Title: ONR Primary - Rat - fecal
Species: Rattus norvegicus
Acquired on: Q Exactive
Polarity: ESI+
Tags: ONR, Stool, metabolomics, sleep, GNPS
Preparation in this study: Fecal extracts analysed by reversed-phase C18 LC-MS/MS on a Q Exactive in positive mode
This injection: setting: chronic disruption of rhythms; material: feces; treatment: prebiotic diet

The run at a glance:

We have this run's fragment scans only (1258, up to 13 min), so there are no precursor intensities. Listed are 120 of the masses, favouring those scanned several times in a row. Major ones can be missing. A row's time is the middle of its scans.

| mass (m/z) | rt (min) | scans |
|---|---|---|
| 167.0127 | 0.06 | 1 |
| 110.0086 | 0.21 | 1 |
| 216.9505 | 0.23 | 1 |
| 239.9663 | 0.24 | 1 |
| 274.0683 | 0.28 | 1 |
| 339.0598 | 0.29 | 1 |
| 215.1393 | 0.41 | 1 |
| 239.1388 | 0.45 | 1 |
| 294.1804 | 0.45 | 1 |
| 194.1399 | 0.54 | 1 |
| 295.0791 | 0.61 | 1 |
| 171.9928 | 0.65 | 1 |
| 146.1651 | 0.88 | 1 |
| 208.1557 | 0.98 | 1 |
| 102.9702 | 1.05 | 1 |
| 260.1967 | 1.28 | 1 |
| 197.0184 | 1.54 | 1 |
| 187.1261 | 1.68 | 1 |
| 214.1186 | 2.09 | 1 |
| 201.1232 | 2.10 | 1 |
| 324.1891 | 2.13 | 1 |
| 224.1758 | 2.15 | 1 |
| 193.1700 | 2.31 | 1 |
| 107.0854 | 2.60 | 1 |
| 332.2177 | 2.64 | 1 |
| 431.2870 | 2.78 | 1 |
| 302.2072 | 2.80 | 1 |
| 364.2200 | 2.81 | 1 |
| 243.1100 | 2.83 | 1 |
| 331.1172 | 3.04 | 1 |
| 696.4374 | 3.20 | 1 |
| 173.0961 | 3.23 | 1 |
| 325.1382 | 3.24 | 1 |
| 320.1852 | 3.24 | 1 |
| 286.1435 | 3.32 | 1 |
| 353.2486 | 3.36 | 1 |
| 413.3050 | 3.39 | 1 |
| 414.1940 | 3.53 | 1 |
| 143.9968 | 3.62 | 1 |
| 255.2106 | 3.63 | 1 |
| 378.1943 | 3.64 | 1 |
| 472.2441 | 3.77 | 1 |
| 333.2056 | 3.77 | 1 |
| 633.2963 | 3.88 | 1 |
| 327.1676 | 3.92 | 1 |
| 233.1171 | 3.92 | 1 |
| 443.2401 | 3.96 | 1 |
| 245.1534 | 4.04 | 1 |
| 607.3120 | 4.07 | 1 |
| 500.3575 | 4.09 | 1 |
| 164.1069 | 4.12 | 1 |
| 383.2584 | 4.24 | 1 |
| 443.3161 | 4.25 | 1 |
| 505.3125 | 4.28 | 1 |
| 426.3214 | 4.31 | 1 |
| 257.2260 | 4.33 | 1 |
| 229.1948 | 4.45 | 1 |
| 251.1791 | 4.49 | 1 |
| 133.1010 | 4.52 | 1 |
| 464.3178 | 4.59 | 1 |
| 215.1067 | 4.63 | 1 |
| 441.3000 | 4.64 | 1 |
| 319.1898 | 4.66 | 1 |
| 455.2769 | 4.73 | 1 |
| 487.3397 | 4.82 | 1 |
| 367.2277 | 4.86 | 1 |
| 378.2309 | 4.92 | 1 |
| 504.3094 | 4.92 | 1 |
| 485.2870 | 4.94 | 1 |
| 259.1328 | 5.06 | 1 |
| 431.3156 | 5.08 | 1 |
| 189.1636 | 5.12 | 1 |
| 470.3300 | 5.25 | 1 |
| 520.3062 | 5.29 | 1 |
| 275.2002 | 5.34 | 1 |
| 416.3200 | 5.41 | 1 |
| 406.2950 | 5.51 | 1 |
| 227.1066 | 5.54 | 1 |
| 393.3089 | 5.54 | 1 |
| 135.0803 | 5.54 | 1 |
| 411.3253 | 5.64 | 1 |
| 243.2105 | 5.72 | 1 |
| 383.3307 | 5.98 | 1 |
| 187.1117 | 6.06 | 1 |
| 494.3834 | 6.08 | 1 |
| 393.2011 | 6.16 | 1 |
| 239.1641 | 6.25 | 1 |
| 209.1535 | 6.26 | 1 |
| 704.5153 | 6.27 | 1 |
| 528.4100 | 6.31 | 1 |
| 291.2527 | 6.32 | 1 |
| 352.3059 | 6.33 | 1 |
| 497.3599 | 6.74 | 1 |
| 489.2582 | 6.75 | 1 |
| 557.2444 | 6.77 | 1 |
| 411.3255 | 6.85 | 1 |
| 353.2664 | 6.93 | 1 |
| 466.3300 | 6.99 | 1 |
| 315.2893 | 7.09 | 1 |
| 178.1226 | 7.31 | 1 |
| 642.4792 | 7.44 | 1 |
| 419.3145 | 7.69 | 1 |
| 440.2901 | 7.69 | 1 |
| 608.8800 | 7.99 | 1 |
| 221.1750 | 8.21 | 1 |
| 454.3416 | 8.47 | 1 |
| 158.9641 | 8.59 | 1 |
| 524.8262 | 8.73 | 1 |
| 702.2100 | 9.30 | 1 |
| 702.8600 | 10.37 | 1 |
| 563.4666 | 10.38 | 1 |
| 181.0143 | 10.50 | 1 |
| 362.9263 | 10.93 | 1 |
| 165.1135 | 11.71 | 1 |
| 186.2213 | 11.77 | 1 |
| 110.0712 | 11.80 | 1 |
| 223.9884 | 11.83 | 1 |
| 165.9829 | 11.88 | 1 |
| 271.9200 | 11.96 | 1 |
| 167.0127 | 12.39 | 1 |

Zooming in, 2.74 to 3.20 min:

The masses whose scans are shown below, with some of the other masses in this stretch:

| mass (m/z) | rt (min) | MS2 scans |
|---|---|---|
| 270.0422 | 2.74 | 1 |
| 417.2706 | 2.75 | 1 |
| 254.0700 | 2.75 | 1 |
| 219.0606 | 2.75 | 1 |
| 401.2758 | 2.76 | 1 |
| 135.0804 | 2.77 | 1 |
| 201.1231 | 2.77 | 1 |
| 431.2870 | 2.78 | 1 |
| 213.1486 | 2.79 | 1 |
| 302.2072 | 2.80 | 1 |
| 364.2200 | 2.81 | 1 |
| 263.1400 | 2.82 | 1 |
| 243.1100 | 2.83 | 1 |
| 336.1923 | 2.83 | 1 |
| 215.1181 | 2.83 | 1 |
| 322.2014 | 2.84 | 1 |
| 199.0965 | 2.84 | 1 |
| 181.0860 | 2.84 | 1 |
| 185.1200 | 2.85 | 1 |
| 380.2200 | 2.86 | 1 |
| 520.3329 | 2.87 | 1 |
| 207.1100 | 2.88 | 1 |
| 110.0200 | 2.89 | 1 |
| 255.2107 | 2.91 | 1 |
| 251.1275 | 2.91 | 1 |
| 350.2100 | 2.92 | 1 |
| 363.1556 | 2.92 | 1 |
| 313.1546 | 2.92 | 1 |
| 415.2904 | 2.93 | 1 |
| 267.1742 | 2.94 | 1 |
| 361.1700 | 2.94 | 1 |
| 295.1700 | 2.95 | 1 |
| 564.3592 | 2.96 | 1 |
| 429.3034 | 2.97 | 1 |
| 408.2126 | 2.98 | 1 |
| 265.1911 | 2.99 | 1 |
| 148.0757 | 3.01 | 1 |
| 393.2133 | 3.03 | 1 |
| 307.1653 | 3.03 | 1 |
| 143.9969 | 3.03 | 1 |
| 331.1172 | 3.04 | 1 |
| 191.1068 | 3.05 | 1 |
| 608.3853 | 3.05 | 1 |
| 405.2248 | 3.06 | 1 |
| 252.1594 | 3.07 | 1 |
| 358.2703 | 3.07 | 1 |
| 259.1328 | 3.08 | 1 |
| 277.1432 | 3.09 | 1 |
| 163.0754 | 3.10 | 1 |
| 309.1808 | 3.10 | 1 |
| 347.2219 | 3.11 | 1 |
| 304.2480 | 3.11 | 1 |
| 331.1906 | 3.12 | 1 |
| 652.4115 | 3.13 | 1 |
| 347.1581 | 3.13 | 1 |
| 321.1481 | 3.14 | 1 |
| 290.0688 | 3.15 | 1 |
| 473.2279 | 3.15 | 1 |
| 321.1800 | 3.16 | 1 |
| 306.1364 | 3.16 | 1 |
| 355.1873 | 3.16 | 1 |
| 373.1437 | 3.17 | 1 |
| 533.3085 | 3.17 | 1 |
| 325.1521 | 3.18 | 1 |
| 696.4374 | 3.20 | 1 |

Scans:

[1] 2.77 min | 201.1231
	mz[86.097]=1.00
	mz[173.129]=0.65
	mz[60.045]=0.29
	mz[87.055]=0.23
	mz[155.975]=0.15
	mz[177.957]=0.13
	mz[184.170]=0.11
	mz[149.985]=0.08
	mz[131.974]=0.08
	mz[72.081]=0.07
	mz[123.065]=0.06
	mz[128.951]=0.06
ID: Mass differences fit CO to 173.129. Likely formula C9H16N2O3 ([M+H]+, ion C9H17N2O3+). Confidence 0.83.
Structure candidates for C9H16N2O3 [M+H]+, most likely first: Cyclo-(Ile-Ser), CCC(C)C1NC(=O)C(CO)NC1=O 0.26; CC(C)CC1N=C(O)C(CO)N=C1O 0.19; not listed 0.55

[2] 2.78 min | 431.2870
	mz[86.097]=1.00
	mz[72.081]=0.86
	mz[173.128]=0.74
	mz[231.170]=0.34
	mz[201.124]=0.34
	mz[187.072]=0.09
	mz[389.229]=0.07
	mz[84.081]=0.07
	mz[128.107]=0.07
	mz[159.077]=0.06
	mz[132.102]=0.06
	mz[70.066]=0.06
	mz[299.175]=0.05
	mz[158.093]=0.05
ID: Likely formula C20H38N4O6 ([M+H]+, ion C20H39N4O6+). Confidence 0.97.

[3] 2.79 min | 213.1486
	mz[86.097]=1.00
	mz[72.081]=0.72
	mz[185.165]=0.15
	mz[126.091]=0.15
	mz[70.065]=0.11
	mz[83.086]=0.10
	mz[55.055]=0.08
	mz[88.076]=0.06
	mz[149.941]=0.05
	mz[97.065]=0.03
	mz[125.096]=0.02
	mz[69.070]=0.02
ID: Fragments with one fitting formula: 83.086 C6H11+, 55.055 C4H7+.

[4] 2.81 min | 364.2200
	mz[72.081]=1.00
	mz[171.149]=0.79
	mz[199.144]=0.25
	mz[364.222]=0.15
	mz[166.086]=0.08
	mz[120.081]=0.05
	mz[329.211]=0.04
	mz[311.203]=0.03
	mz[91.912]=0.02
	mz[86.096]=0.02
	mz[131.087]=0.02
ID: [M+Na]+ of C17H31N3O4; probably diprotin A, CCC(C)C(N)C(=O)N1CCCC1C(=O)NC(C(=O)O)C(C)CC or a near isomer. Confidence 0.87. Likely class: Carboxylic acids and derivatives. Another ion of the same compound would help confirm this.

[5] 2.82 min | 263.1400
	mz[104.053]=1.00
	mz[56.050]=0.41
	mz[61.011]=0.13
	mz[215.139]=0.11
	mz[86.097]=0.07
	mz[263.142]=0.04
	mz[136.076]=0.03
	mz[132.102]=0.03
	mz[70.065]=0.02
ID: Best ion formula, uncertain: C14H19N2O3+. Possibly formed in the source. Much of the strong signal is not assigned to this ion.

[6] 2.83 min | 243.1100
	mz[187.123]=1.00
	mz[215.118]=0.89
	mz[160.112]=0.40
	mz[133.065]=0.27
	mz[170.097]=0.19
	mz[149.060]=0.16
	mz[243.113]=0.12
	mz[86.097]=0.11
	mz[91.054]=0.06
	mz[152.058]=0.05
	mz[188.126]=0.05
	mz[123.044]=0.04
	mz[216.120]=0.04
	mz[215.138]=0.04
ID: Likely formula C14H14N2O2 ([M+H]+, ion C14H15N2O2+). Confidence 0.85.

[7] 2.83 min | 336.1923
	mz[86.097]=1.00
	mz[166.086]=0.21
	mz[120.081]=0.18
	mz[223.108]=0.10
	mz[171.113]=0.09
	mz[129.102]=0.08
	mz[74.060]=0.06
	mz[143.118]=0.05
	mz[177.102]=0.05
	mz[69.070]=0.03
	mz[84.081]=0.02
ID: [M+H]+ of C17H25N3O4; a weak lead is Ile-Gly-Phe, CCC(C)C(N)C(=O)NCC(=O)NC(Cc1ccccc1)C(=O)O or something close to it. Confidence 0.60. Likely class: Polypeptides.

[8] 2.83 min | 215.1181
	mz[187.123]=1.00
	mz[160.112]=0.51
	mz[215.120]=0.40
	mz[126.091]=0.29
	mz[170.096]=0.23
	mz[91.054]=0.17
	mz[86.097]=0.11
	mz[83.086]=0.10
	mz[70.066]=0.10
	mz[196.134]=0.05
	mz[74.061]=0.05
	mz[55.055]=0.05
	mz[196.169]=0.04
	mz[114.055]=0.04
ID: Composition C13H15N2O+; not identified further. Confidence 0.97.

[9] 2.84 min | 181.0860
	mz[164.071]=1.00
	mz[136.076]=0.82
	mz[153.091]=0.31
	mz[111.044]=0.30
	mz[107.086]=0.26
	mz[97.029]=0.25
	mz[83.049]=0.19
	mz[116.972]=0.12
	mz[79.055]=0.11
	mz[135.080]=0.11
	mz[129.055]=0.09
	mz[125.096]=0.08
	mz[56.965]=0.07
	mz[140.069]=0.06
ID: Mass differences fit CO to 153.091, CH2O2 to 135.080, C2H2O3 to 107.086. Best ion formula, uncertain: C10H13O3+. Much of the strong signal is not assigned to this ion.

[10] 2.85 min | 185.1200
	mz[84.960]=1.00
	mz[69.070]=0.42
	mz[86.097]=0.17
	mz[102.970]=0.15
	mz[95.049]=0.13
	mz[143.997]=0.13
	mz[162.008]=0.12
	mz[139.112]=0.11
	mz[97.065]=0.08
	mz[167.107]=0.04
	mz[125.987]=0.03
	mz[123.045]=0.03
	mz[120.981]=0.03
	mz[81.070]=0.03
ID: Not annotated.

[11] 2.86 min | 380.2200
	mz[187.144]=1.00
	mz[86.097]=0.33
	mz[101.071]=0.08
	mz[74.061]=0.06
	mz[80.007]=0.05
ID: Fragments with one fitting formula: 101.071 C4H9N2O+, 86.097 C5H12N+, 74.061 C3H8NO+.

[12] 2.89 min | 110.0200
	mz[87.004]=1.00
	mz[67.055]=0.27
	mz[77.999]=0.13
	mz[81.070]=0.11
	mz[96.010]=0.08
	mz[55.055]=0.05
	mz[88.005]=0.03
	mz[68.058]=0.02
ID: Reads as inorganic or metal-containing ion. This scan alone may not settle the call. Confidence 0.90.

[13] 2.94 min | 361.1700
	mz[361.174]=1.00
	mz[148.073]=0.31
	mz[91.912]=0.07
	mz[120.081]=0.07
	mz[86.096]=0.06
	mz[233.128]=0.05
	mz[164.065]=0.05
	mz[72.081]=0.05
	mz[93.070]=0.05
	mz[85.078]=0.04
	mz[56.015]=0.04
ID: Fragments with one fitting formula: 120.081 C8H10N+, 93.070 C7H9+, 86.096 C5H12N+, 72.081 C4H10N+.

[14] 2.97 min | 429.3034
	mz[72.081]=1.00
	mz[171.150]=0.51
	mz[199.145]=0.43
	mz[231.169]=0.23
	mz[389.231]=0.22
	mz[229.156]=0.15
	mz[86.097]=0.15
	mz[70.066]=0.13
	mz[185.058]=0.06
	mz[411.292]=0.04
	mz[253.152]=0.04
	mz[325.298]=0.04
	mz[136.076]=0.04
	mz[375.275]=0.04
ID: Fragments with one fitting formula: 171.150 C9H19N2O+, 86.097 C5H12N+, 72.081 C4H10N+, 70.066 C4H8N+.

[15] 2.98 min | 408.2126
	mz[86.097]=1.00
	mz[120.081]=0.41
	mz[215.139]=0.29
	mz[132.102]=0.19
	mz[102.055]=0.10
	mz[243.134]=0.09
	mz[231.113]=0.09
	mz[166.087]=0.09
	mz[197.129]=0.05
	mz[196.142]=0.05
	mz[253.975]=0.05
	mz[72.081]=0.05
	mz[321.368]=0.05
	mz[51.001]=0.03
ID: [M+H]+ of C20H29N3O6; a weak lead is Ile-Glu-Phe, CCC(C)C(N)C(=O)NC(CCC(=O)O)C(=O)NC(Cc1ccccc1)C(=O)O or something close to it. Confidence 0.52.
Structure candidates for C20H29N3O6 [M+H]+, most likely first: Ile-Glu-Phe, CCC(C)C(N)C(=O)NC(CCC(=O)O)C(=O)NC(Cc1ccccc1)C(=O)O 0.34; Leu-Glu-Phe, CC(C)CC(N)C(=O)NC(CCC(=O)O)C(=O)NC(Cc1ccccc1)C(=O)O 0.09; Glu-Ile-Phe, CCC(C)C(NC(=O)C(N)CCC(=O)O)C(=O)NC(Cc1ccccc1)C(=O)O 0.04; not listed 0.53

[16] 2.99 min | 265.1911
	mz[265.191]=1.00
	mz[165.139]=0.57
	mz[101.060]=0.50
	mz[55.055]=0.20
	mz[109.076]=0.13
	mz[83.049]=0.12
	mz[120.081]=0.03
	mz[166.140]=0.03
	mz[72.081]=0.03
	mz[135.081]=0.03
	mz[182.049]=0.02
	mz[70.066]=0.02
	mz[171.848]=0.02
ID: Best ion formula, uncertain: C15H25N2O2+. Confidence 0.63.

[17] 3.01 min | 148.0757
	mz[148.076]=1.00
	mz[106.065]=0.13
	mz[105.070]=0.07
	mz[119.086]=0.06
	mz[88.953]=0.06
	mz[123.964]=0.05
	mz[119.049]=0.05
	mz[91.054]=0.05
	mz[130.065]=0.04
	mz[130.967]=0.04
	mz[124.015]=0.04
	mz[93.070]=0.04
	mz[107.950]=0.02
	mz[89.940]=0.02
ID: Composition C9H10NO+; not identified further. Confidence 1.00.
Structure candidates for C9H9NO [M+H]+, most likely first: O=C1CCc2ccccc2N1 0.26; 2,3-dihydro-1H-quinolin-4-one, O=C1CCNc2ccccc21 0.07; Indole-3-carbinol, OCc1c[nH]c2ccccc12 0.04; not listed 0.63

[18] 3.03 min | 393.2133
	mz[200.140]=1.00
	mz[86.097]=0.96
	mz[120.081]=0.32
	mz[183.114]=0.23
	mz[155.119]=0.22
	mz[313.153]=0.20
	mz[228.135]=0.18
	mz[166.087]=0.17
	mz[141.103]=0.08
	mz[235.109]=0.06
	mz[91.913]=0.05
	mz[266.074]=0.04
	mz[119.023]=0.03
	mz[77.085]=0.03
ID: [M+H]+ of C19H28N4O5; a weak lead is Asn-Ile-Phe, CCC(C)C(NC(=O)C(N)CC(N)=O)C(=O)NC(Cc1ccccc1)C(=O)O or something close to it. Confidence 0.52.
Structure candidates for C19H28N4O5 [M+H]+, most likely first: Asn-Ile-Phe, CCC(C)C(NC(=O)C(N)CC(N)=O)C(=O)NC(Cc1ccccc1)C(=O)O 0.09; Asn-Leu-Phe, CC(C)CC(NC(=O)C(N)CC(N)=O)C(=O)NC(Cc1ccccc1)C(=O)O 0.08; not listed 0.83

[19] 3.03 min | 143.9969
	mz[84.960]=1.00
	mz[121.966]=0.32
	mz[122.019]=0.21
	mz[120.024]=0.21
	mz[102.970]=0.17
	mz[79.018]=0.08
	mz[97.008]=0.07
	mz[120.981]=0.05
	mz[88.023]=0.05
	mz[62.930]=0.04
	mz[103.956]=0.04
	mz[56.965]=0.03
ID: Reads as inorganic or metal-containing ion. This scan alone may not settle the call. Confidence 0.78.

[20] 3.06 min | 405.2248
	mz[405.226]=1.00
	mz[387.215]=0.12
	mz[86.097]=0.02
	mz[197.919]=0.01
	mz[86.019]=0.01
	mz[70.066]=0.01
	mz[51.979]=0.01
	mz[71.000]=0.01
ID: Mass differences fit H2O to 387.215. Fragments with one fitting formula: 86.097 C5H12N+, 70.066 C4H8N+.

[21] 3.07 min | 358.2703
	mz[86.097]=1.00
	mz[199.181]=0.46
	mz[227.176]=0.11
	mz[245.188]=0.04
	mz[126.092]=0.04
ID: Likely formula C18H35N3O4 ([M+H]+, ion C18H36N3O4+). Confidence 0.99.
Structure candidates for C18H35N3O4 [M+H]+, most likely first: Leu-leu-leu, CC(C)CC(N)C(=O)NC(CC(C)C)C(=O)NC(CC(C)C)C(=O)O 0.15; Ile-Ile-Ile, CCC(C)C(N)C(=O)NC(C(=O)NC(C(=O)O)C(C)CC)C(C)CC 0.04; not listed 0.81

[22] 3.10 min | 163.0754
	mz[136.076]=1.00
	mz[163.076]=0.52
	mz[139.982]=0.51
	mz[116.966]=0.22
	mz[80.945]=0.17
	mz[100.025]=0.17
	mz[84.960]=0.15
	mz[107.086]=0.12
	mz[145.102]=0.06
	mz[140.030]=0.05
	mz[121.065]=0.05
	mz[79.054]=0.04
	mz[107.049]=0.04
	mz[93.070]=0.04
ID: Best ion formula, uncertain: C10H11O2+. Much of the strong signal is not assigned to this ion.

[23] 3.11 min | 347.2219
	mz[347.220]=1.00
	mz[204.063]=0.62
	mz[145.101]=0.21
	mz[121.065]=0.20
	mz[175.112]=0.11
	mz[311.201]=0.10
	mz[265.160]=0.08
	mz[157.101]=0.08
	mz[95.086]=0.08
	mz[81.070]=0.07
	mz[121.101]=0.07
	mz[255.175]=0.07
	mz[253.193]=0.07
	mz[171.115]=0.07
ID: Mass differences fit 2 H2O to 311.201. Best ion formula, uncertain: C21H31O4+. Confidence 0.87.
Structure candidates, most likely first: Tetrahydrocortisone, CC12CCC(O)CC1CCC1C2C(=O)CC2(C)C1CCC2(O)C(=O)CO as [M+H-H2O]+ 0.26; Corticosterone, CC12CCC(=O)C=C1CCC1C2C(O)CC2(C)C(C(=O)CO)CCC12 as [M+H]+ 0.08; CC(=O)C12OC1CC1C3CCC4CC(O)CCC4(C)C3C(=O)CC12C as [M+H]+ 0.07; CC12CC(O)C3C(CCC4CC(=O)CCC43C)C1CC=C2C(=O)CO as [M+H]+ 0.06; not listed 0.53

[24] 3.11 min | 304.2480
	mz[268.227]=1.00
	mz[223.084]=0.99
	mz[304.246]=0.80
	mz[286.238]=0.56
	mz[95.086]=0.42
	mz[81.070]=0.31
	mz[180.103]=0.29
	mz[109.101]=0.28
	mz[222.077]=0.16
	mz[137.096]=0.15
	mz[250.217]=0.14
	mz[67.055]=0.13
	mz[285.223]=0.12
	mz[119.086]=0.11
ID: Mass differences fit H2O to 286.238, 2 H2O to 268.227, 3 H2O to 250.217. Fragments with one fitting formula: 95.086 C7H11+, 81.070 C6H9+, 67.055 C5H7+.

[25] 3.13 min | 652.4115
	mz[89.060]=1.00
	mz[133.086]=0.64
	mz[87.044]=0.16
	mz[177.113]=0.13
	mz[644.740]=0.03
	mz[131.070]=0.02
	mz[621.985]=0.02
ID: [M+NH4]+ of C28H58O15, probably HO-PEG14-OH, OCCOCCOCCOCCOCCOCCOCCOCCOCCOCCOCCOCCOCCOCCO. Confidence 0.86. Likely class: Organooxygen compounds.
Structure candidates for C28H58O15 [M+NH4]+, most likely first: HO-PEG14-OH, OCCOCCOCCOCCOCCOCCOCCOCCOCCOCCOCCOCCOCCOCCO 0.86; not listed 0.14

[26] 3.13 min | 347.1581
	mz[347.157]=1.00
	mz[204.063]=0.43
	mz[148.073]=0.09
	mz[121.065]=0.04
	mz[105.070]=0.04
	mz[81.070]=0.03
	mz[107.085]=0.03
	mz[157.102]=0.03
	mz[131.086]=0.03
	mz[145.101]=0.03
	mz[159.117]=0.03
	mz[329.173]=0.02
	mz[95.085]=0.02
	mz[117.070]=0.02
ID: Best ion formula, uncertain: C16H24N2NaO5+. This scan alone may not settle the call. Confidence 0.72.

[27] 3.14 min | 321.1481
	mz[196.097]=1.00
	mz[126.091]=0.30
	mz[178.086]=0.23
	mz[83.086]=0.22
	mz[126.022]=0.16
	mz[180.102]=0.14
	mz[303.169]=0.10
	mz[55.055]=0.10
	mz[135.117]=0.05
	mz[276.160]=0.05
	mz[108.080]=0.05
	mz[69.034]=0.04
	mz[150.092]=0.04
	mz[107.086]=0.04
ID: Fragments with one fitting formula: 135.117 C10H15+, 126.091 C7H12NO+, 83.086 C6H11+, 55.055 C4H7+. Ranked ion formulas (unconfirmed): C13H25N2O5S+ 0.28.

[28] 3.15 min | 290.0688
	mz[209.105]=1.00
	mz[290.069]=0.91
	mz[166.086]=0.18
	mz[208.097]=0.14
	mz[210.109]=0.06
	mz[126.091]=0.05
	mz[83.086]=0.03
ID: Ranked ion formulas (unconfirmed): C11H16NO6S+ 0.81. The first would be C11H15NO6S as [M+H]+.

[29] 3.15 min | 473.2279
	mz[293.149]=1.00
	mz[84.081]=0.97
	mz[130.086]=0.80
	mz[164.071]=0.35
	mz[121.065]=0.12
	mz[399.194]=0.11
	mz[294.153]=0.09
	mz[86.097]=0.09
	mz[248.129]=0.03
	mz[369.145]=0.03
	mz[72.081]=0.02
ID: Fragments with one fitting formula: 130.086 C6H12NO2+, 121.065 C8H9O+, 86.097 C5H12N+, 84.081 C5H10N+.

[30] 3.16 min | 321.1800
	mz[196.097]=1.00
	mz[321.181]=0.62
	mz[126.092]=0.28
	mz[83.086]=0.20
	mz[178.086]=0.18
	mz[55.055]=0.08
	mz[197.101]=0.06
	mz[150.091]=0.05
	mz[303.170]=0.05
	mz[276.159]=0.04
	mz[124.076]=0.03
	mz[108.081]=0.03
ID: Best ion formula, uncertain: C17H25N2O4+. Confidence 0.81.

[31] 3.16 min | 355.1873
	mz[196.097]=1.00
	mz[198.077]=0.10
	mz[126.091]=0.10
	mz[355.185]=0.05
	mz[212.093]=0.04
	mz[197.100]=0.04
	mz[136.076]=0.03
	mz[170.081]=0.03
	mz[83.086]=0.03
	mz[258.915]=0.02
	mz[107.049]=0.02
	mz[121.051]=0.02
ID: Fragments with one fitting formula: 126.091 C7H12NO+. Ranked ion formulas (unconfirmed): C17H27N2O6+ 0.10.

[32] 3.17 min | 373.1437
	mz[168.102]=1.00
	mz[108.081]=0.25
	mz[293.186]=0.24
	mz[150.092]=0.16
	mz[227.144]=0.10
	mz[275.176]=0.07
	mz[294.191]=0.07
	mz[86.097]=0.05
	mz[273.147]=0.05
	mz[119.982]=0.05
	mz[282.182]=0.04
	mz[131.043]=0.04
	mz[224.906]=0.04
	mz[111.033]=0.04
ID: Fragments with one fitting formula: 150.092 C9H12NO+, 108.081 C7H10N+.

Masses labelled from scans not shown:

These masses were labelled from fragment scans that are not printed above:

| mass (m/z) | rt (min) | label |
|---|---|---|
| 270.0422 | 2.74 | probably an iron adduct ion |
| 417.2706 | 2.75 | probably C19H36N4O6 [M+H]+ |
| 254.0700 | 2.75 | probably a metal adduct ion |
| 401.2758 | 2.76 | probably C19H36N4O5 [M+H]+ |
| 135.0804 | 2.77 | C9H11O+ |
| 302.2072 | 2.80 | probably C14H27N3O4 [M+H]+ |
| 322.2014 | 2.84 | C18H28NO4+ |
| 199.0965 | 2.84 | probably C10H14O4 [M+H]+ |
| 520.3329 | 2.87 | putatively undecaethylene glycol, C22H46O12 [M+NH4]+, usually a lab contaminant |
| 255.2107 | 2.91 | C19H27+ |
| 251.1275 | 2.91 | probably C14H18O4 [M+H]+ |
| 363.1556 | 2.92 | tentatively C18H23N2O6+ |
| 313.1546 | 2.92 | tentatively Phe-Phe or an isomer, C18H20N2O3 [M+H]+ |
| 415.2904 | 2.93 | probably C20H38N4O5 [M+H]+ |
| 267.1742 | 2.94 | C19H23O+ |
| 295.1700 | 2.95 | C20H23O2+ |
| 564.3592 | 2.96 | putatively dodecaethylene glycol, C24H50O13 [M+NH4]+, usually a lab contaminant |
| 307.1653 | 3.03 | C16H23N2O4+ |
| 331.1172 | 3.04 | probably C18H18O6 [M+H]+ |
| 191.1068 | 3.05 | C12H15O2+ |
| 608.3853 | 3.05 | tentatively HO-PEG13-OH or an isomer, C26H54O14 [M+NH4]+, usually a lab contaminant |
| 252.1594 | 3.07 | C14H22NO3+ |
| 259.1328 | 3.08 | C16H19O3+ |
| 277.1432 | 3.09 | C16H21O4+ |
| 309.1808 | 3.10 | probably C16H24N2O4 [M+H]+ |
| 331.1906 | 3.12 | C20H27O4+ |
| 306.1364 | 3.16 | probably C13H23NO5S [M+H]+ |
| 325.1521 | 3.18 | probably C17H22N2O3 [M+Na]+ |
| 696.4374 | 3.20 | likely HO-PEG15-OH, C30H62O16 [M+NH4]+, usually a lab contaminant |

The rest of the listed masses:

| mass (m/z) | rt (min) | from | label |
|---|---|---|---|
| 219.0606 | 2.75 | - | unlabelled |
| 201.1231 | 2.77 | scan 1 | probably C9H16N2O3 [M+H]+ |
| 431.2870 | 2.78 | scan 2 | probably C20H38N4O6 [M+H]+ |
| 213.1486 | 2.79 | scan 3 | unlabelled |
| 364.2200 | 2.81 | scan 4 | likely diprotin A or an isomer, C17H31N3O4 [M+Na]+ |
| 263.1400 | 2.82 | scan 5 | tentatively C14H19N2O3+ (the spectrum may be mixed) |
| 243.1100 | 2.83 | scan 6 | probably C14H14N2O2 [M+H]+ |
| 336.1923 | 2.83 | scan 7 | tentatively Ile-Gly-Phe or an isomer, C17H25N3O4 [M+H]+ |
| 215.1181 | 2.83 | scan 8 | C13H15N2O+ |
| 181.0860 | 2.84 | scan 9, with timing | probably [M+H-H2O]+ of the molecule that gives 199.0965 (C10H14O4) |
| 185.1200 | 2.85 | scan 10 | unlabelled |
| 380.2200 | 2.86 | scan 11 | unlabelled |
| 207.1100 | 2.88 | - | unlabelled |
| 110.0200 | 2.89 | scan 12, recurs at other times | probably an inorganic or metal-containing ion (perhaps background, or a peak's tail) |
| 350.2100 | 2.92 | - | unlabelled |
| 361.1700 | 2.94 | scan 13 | unlabelled |
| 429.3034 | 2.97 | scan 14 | unlabelled |
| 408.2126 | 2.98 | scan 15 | tentatively Ile-Glu-Phe or an isomer, C20H29N3O6 [M+H]+ |
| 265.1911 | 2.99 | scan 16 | tentatively C15H25N2O2+ |
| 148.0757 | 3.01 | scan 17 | C9H10NO+ |
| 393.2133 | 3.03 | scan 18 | tentatively Asn-Ile-Phe or an isomer, C19H28N4O5 [M+H]+ |
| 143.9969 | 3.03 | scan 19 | probably an inorganic or metal-containing ion |
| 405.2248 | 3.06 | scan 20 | unlabelled |
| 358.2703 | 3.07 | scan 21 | probably C18H35N3O4 [M+H]+ |
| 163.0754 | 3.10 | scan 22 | tentatively C10H11O2+ (the spectrum may be mixed) |
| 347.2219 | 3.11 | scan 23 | tentatively C21H31O4+ |
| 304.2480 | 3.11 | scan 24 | unlabelled |
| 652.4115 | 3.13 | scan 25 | likely HO-PEG14-OH, C28H58O15 [M+NH4]+, usually a lab contaminant |
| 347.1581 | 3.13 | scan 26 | tentatively C16H24N2NaO5+ |
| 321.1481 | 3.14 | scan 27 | unlabelled |
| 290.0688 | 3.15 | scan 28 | unlabelled |
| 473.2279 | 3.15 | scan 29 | unlabelled |
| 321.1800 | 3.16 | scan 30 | tentatively C17H25N2O4+ |
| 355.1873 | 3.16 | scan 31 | unlabelled |
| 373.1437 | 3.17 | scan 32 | unlabelled |
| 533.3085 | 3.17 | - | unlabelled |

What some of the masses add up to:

- At 2.84 min, 2 masses probably come from one molecule, C10H14O4: 199.0965 [M+H]+ and 181.0860 [M+H-H2O]+.